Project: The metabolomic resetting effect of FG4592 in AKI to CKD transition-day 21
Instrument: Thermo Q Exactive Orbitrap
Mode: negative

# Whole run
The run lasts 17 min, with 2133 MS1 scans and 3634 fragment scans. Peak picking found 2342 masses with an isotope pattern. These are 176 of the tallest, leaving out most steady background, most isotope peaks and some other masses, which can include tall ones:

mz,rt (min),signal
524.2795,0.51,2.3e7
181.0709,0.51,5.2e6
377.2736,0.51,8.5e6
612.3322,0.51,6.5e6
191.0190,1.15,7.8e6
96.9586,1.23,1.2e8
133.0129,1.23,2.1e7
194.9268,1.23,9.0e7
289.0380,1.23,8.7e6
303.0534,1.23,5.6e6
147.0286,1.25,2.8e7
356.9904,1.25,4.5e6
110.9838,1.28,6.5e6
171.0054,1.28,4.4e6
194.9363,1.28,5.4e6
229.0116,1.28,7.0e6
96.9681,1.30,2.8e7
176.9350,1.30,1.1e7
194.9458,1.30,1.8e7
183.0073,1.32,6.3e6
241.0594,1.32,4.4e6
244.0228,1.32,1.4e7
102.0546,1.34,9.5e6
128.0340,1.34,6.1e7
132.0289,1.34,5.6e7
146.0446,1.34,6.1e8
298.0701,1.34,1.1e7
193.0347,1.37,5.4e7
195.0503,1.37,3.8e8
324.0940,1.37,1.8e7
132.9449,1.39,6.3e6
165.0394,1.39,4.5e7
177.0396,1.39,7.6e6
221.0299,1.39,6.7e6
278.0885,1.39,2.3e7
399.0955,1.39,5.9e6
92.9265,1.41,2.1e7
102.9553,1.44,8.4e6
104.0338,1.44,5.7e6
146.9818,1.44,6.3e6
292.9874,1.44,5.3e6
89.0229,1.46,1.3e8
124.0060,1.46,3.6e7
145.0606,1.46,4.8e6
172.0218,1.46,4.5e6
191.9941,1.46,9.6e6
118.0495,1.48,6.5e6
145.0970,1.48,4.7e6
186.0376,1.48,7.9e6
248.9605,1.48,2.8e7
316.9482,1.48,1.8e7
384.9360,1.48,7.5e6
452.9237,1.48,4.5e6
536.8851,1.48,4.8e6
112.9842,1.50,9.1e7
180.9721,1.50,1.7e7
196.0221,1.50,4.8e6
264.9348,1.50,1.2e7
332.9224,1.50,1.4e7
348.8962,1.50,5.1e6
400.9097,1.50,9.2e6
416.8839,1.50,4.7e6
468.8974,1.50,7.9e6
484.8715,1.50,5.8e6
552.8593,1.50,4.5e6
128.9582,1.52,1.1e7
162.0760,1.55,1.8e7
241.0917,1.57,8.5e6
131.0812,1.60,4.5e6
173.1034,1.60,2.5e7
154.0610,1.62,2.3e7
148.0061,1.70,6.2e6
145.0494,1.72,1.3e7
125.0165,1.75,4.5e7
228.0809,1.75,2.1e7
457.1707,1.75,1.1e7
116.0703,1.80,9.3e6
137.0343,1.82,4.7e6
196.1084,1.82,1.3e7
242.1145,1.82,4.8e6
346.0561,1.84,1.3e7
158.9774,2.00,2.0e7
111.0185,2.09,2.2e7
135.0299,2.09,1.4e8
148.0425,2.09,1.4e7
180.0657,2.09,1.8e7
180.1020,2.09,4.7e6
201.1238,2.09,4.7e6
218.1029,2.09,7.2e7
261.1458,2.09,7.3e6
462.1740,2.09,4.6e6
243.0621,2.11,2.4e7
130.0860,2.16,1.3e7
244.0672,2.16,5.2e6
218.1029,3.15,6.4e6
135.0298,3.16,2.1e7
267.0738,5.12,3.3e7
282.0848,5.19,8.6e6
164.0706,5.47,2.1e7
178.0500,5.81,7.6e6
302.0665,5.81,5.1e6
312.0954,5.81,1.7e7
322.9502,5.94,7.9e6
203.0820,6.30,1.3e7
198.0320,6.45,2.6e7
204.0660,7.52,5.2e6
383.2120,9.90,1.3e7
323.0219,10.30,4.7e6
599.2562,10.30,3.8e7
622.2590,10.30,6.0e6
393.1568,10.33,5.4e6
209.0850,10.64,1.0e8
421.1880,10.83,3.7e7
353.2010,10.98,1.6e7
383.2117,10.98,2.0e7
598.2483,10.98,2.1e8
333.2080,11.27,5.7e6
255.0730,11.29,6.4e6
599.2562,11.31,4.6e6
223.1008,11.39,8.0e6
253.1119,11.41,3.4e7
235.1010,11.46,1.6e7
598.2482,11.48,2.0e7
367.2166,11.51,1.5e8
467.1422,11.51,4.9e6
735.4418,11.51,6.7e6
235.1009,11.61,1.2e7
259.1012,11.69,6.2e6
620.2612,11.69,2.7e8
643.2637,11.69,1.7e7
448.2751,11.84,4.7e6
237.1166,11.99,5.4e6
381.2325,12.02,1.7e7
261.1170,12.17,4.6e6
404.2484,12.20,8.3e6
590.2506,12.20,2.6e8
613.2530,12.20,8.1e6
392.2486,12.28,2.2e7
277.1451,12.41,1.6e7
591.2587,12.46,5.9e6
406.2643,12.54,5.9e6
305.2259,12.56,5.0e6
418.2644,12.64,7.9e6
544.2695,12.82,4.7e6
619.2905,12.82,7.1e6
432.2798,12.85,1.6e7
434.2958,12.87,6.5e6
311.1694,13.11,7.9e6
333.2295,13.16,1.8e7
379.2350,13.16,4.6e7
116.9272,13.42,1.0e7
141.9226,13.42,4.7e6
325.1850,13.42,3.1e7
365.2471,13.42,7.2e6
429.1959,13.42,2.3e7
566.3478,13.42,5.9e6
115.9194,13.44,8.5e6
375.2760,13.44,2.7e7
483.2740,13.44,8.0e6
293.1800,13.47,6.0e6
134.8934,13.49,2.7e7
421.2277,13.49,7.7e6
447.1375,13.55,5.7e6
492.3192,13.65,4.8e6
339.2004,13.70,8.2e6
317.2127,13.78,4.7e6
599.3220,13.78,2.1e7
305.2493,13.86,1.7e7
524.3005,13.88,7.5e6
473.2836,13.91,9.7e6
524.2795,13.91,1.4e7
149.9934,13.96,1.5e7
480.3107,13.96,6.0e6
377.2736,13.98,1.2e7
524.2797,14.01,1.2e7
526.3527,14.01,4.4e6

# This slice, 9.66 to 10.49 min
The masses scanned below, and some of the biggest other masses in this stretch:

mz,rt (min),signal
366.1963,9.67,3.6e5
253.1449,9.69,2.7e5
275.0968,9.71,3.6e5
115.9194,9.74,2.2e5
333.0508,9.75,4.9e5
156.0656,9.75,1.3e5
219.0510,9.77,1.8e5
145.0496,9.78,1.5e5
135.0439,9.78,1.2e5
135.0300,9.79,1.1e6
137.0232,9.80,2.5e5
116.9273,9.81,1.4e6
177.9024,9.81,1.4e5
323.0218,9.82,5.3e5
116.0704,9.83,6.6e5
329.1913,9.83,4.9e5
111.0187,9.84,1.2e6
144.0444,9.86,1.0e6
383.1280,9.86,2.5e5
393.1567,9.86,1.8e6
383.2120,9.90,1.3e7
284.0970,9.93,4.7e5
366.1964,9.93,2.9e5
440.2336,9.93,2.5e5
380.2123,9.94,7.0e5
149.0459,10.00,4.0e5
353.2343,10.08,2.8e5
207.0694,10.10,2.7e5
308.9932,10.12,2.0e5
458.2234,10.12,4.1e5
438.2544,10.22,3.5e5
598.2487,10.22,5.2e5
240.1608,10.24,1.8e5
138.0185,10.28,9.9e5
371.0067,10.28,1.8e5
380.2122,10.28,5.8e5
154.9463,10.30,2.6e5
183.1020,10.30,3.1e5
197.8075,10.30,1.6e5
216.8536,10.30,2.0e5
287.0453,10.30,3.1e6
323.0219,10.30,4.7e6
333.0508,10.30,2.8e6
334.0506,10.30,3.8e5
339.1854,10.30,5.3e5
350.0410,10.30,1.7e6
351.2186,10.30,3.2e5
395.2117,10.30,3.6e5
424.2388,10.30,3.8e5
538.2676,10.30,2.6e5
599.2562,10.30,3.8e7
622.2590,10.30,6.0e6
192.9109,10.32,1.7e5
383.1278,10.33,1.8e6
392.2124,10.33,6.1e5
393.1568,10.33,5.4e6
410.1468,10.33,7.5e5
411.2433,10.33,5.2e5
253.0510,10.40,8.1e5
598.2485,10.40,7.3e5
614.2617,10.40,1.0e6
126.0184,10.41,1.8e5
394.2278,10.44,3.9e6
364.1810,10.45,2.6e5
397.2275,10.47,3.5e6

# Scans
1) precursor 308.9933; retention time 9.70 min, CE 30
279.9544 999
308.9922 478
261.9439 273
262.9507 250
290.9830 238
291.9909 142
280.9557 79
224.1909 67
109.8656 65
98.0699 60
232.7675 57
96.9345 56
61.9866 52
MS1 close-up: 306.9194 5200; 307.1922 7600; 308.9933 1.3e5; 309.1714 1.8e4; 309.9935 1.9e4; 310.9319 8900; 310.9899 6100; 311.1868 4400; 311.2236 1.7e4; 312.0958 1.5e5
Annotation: Likely inorganic or metal-containing ion. Estimated probability 0.80.

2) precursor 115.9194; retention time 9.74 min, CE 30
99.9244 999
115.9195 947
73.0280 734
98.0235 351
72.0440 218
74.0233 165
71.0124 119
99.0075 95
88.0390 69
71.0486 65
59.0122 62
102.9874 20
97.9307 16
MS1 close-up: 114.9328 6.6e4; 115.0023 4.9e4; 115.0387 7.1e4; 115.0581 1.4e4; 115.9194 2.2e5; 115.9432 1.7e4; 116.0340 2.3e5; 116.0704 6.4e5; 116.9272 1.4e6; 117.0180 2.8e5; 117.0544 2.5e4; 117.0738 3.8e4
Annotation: Not annotated. The spectrum may be mixed.

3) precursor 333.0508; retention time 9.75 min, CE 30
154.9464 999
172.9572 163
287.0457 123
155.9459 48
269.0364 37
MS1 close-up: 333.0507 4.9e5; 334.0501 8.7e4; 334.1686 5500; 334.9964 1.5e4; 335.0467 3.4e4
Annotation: Likely inorganic or metal-containing ion. Estimated probability 0.80.

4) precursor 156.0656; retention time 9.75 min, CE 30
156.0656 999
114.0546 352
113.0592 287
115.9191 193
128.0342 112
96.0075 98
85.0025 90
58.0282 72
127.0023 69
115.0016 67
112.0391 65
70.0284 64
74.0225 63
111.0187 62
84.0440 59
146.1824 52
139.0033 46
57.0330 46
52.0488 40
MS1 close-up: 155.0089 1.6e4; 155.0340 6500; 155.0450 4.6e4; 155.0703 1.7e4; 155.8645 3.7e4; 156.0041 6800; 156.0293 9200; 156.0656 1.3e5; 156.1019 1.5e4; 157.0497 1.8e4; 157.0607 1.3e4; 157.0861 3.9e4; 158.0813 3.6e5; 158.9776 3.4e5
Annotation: Tentatively N-acetylproline, CC(=O)N1CCCC1C(=O)O (C7H11NO3, [M-H]-). Estimated probability 0.62.
Ranked candidates for C7H11NO3 [M-H]-: 62% N-acetylproline, CC(=O)N1CCCC1C(=O)O; 38% none of these
Annotated peaks: 57.0330 C3H5O- (loss of C4H5NO2); 58.0282 C2H4NO- (loss of C5H6O2); 70.0284 C3H4NO- (loss of C4H6O2); 84.0440 C4H6NO- (loss of C3H4O2); 96.0075 C4H2NO2- (loss of C3H8O); 112.0391 C5H6NO2- (loss of C2H4O); 113.0592 C6H9O2- (loss of HNCO); 114.0546 C5H8NO2- (loss of C2H2O); 128.0342 C5H6NO3- (loss of C2H4); 156.0656 precursor

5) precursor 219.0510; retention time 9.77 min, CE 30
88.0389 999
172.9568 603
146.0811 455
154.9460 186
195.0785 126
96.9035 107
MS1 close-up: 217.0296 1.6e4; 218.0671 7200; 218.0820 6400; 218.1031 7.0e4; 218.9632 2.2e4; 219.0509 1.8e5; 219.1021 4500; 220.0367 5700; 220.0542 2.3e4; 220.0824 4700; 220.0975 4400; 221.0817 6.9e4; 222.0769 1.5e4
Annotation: By mass alone: 88.0389 C3H6NO2-.

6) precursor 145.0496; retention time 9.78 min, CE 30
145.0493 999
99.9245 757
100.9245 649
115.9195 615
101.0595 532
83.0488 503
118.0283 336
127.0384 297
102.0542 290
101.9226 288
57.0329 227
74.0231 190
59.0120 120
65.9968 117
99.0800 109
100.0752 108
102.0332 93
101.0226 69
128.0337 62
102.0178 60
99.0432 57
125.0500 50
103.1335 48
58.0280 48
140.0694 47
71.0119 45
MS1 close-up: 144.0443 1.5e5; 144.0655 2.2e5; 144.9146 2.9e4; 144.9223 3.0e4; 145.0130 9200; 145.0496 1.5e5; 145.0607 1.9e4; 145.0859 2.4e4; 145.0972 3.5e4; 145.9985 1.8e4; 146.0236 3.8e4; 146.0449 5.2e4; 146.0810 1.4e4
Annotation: Ion formula probably C6H9O4-. May be an in-source fragment. The spectrum may be mixed.

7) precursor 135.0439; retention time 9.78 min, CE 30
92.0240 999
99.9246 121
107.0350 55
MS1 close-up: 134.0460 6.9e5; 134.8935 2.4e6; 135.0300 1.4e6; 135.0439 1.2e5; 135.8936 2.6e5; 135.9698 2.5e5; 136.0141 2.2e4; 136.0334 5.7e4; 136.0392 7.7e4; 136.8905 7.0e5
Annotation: Ion C8H7O2-, likely [M-H]- of C8H8O2; structure open. The spectrum may be mixed.

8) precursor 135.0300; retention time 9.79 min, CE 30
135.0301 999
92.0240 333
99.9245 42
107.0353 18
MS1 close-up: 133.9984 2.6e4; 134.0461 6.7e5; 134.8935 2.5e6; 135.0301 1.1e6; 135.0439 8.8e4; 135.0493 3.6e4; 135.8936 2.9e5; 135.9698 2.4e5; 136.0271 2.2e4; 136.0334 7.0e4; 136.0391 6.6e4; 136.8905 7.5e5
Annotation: Ion formula C5H3N4O-; adduct and structure open. This scan alone may not settle the call. Estimated probability 0.90. The spectrum may be mixed.
Annotated peaks: 92.0240 C4H2N3- (loss of HNCO); 107.0353 C4H3N4- (loss of CO); 135.0301 precursor

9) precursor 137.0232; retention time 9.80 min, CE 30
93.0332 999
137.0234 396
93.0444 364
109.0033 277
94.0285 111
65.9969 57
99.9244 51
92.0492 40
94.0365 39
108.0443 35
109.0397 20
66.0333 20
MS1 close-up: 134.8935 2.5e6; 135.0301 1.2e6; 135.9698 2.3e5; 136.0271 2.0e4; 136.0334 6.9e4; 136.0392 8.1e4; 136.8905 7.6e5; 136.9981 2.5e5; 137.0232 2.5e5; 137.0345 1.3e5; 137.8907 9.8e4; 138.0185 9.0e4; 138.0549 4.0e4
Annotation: Ion formula probably C7H5O3-. This spectrum alone may not be enough to confirm it. Estimated probability 0.63. The spectrum may be mixed.
Ranked candidates for C7H6O3 [M-H]-: 15% Salicylic acid, O=C(O)c1ccccc1O; 13% 3-hydroxybenzoic acid, O=C(O)c1cccc(O)c1; 11% 4-Hydroxybenzoic acid, O=C(O)c1ccc(O)cc1; 61% none of these
Annotated peaks: 93.0332 C6H5O- (loss of CO2); 137.0234 precursor

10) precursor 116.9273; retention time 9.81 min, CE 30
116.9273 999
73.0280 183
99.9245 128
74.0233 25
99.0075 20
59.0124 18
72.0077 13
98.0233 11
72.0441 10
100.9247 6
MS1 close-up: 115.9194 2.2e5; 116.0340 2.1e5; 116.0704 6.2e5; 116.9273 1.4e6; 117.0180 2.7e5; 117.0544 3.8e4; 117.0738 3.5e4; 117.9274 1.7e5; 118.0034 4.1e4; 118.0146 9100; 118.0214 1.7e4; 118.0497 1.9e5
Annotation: No annotation.

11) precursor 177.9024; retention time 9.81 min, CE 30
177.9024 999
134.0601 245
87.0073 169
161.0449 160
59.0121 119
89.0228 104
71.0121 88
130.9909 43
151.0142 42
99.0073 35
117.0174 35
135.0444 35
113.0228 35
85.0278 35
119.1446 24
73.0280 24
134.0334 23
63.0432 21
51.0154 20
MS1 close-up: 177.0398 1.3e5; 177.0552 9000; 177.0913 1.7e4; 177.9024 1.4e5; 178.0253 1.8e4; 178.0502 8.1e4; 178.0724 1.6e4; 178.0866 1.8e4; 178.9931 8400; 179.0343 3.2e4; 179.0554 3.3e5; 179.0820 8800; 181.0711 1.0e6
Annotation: Not annotated.

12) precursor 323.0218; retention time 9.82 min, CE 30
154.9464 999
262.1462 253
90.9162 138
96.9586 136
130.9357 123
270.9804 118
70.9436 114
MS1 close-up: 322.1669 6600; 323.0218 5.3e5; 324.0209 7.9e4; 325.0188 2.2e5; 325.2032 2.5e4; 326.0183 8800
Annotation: Likely inorganic or metal-containing ion. Estimated probability 0.65.

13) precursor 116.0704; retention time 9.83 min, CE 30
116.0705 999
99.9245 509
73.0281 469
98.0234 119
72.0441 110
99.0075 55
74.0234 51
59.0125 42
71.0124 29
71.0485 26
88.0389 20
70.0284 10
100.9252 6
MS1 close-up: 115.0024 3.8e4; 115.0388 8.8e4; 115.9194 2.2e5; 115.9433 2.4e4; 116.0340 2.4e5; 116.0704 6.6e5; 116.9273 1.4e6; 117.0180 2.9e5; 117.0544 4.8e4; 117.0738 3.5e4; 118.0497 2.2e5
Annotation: Ion C5H10NO2-, likely [M-H]- of C5H11NO2; structure open.

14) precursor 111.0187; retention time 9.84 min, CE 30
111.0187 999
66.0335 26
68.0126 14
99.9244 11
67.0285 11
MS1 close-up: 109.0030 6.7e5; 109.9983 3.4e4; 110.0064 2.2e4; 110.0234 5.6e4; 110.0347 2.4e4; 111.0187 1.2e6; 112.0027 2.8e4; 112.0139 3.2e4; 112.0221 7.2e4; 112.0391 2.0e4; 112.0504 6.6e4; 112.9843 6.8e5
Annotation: Ion C4H3N2O2-, likely [M-H]- of C4H4N2O2; structure open.

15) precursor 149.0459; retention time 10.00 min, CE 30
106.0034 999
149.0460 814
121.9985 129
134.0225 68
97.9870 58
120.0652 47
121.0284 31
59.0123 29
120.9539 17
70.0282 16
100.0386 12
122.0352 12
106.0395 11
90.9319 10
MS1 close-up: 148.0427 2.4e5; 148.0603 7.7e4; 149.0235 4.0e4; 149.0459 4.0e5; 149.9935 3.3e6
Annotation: Ion formula probably C6H5N4O-. Estimated probability 0.64.
Annotated peaks: 106.0034 C4N3O- (loss of C2H5N); 149.0460 precursor

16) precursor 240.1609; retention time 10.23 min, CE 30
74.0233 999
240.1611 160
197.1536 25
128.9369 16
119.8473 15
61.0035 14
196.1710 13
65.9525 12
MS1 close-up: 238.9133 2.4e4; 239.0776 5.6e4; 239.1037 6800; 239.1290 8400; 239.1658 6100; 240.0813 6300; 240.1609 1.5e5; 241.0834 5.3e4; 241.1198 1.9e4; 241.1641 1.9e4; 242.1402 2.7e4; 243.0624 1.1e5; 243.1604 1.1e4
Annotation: By mass alone: 74.0233 C2H4NO2-. Candidate ion formulas, none certain: C13H22NO3-, score 0.61. If right, neutral C13H23NO3, [M-H]-.

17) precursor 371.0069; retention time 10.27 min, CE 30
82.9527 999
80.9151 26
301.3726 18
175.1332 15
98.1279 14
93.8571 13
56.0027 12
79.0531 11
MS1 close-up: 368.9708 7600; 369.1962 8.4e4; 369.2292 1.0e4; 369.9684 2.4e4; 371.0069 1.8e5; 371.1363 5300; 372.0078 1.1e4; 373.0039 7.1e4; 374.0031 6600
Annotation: Likely inorganic or metal-containing ion. Estimated probability 0.65.

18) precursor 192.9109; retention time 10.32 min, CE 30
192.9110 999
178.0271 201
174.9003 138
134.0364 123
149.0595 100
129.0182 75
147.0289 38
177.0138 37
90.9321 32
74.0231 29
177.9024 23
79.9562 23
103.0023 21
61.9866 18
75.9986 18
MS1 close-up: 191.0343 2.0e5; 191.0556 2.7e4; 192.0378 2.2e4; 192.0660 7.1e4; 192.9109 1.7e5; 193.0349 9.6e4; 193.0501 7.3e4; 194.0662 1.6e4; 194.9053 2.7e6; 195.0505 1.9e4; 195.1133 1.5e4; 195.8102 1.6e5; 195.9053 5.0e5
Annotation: Precursor loses H2O to 174.9003.

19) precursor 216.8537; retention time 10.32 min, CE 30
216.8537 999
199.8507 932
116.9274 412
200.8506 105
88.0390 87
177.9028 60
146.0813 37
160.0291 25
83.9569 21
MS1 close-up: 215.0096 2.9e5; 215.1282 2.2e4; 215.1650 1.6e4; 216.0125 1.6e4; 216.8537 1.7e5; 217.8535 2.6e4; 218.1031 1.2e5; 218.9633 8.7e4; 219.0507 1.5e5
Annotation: Likely inorganic or metal-containing ion. Estimated probability 0.80.

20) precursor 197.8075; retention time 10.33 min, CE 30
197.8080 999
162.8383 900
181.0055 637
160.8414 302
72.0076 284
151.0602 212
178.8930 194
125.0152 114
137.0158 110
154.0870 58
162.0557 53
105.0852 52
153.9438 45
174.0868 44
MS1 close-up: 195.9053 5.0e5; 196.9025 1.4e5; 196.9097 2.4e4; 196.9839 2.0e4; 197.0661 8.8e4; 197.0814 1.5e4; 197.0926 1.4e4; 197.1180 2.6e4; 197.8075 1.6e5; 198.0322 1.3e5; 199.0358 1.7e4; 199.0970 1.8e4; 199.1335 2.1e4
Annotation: No annotation. The spectrum may be mixed.

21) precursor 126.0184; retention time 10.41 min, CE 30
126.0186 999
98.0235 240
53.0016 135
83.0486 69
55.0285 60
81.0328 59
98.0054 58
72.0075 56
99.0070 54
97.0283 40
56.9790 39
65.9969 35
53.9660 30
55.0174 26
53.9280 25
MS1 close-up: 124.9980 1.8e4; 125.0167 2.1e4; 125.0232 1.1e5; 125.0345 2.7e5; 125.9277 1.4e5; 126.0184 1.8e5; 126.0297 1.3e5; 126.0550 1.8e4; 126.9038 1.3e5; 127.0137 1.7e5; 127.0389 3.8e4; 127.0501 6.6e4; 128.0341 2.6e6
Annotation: Ion formula C5H4NO3-; adduct and structure open. Estimated probability 0.90.
Annotated peaks: 53.0016 C3HO- (loss of C2H3NO2); 55.0174 C3H3O- (loss of C2HNO2); 65.9969 C3NO- (loss of C2H4O2); 72.0075 C2H2NO2- (loss of C3H2O); 98.0235 C4H4NO2- (loss of CO); 99.0070 C4H3O3- (loss of HCN); 126.0186 precursor

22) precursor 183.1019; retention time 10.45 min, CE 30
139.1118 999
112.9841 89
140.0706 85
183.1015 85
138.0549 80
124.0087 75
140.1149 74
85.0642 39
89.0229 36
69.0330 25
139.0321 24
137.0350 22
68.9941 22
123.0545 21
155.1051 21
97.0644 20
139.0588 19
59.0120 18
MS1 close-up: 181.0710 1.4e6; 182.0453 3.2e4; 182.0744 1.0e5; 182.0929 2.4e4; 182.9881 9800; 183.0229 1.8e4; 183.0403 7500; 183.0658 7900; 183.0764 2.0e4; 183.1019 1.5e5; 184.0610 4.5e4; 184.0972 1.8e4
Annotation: Precursor loses CO2 to 139.1118. Candidate ion formulas, none certain: C10H15O3-, score 0.80. If right, neutral C10H16O3, [M-H]-.

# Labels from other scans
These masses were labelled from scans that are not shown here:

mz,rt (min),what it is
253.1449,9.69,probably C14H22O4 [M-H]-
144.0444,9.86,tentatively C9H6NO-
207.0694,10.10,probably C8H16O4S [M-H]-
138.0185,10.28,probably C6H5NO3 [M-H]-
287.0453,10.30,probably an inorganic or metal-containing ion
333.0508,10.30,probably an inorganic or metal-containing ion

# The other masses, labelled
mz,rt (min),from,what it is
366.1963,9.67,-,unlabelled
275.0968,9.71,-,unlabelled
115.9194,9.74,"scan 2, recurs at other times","unlabelled (perhaps background, or a peak's tail)"
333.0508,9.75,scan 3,probably an inorganic or metal-containing ion
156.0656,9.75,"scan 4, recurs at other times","tentatively N-acetylproline, C7H11NO3 [M-H]- (perhaps background, or a peak's tail)"
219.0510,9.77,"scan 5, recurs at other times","unlabelled (perhaps background, or a peak's tail)"
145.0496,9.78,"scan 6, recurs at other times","tentatively C6H9O4- (the spectrum may be mixed) (perhaps background, or a peak's tail)"
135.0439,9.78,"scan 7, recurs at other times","probably C8H8O2 [M-H]- (the spectrum may be mixed) (perhaps background, or a peak's tail)"
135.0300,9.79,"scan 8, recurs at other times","probably C5H3N4O- (the spectrum may be mixed) (perhaps background, or a peak's tail)"
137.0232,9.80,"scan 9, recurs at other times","tentatively C7H5O3- (the spectrum may be mixed) (perhaps background, or a peak's tail)"
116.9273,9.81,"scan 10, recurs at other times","unlabelled (perhaps background, or a peak's tail)"
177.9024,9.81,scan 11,unlabelled
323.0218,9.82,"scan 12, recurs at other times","probably an inorganic or metal-containing ion (perhaps background, or a peak's tail)"
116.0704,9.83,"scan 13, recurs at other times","probably C5H11NO2 [M-H]- (perhaps background, or a peak's tail)"
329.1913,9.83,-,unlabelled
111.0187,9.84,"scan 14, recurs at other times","probably C4H4N2O2 [M-H]- (perhaps background, or a peak's tail)"
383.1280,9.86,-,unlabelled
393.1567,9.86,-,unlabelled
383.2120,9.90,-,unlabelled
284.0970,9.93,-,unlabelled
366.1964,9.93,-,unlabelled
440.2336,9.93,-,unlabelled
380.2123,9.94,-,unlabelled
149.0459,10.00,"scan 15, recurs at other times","tentatively C6H5N4O- (perhaps background, or a peak's tail)"
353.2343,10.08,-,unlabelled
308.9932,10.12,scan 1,probably an inorganic or metal-containing ion
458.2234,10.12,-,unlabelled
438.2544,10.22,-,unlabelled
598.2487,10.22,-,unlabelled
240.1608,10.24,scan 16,unlabelled
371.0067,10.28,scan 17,probably an inorganic or metal-containing ion
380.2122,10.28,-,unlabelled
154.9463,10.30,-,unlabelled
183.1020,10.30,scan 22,unlabelled
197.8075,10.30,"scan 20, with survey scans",probably an isotope peak of 195.8104
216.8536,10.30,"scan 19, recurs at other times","probably an inorganic or metal-containing ion (perhaps background, or a peak's tail)"
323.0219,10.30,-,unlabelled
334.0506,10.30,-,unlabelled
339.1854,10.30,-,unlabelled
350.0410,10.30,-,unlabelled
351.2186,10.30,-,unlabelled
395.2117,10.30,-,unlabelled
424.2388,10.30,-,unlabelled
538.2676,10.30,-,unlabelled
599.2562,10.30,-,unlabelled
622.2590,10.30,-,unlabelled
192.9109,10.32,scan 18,unlabelled
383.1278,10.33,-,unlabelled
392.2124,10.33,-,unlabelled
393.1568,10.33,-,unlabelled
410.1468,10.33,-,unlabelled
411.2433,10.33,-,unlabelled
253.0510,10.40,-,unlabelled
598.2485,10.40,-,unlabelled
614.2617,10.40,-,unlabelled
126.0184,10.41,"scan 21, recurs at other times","C5H4NO3- (perhaps background, or a peak's tail)"
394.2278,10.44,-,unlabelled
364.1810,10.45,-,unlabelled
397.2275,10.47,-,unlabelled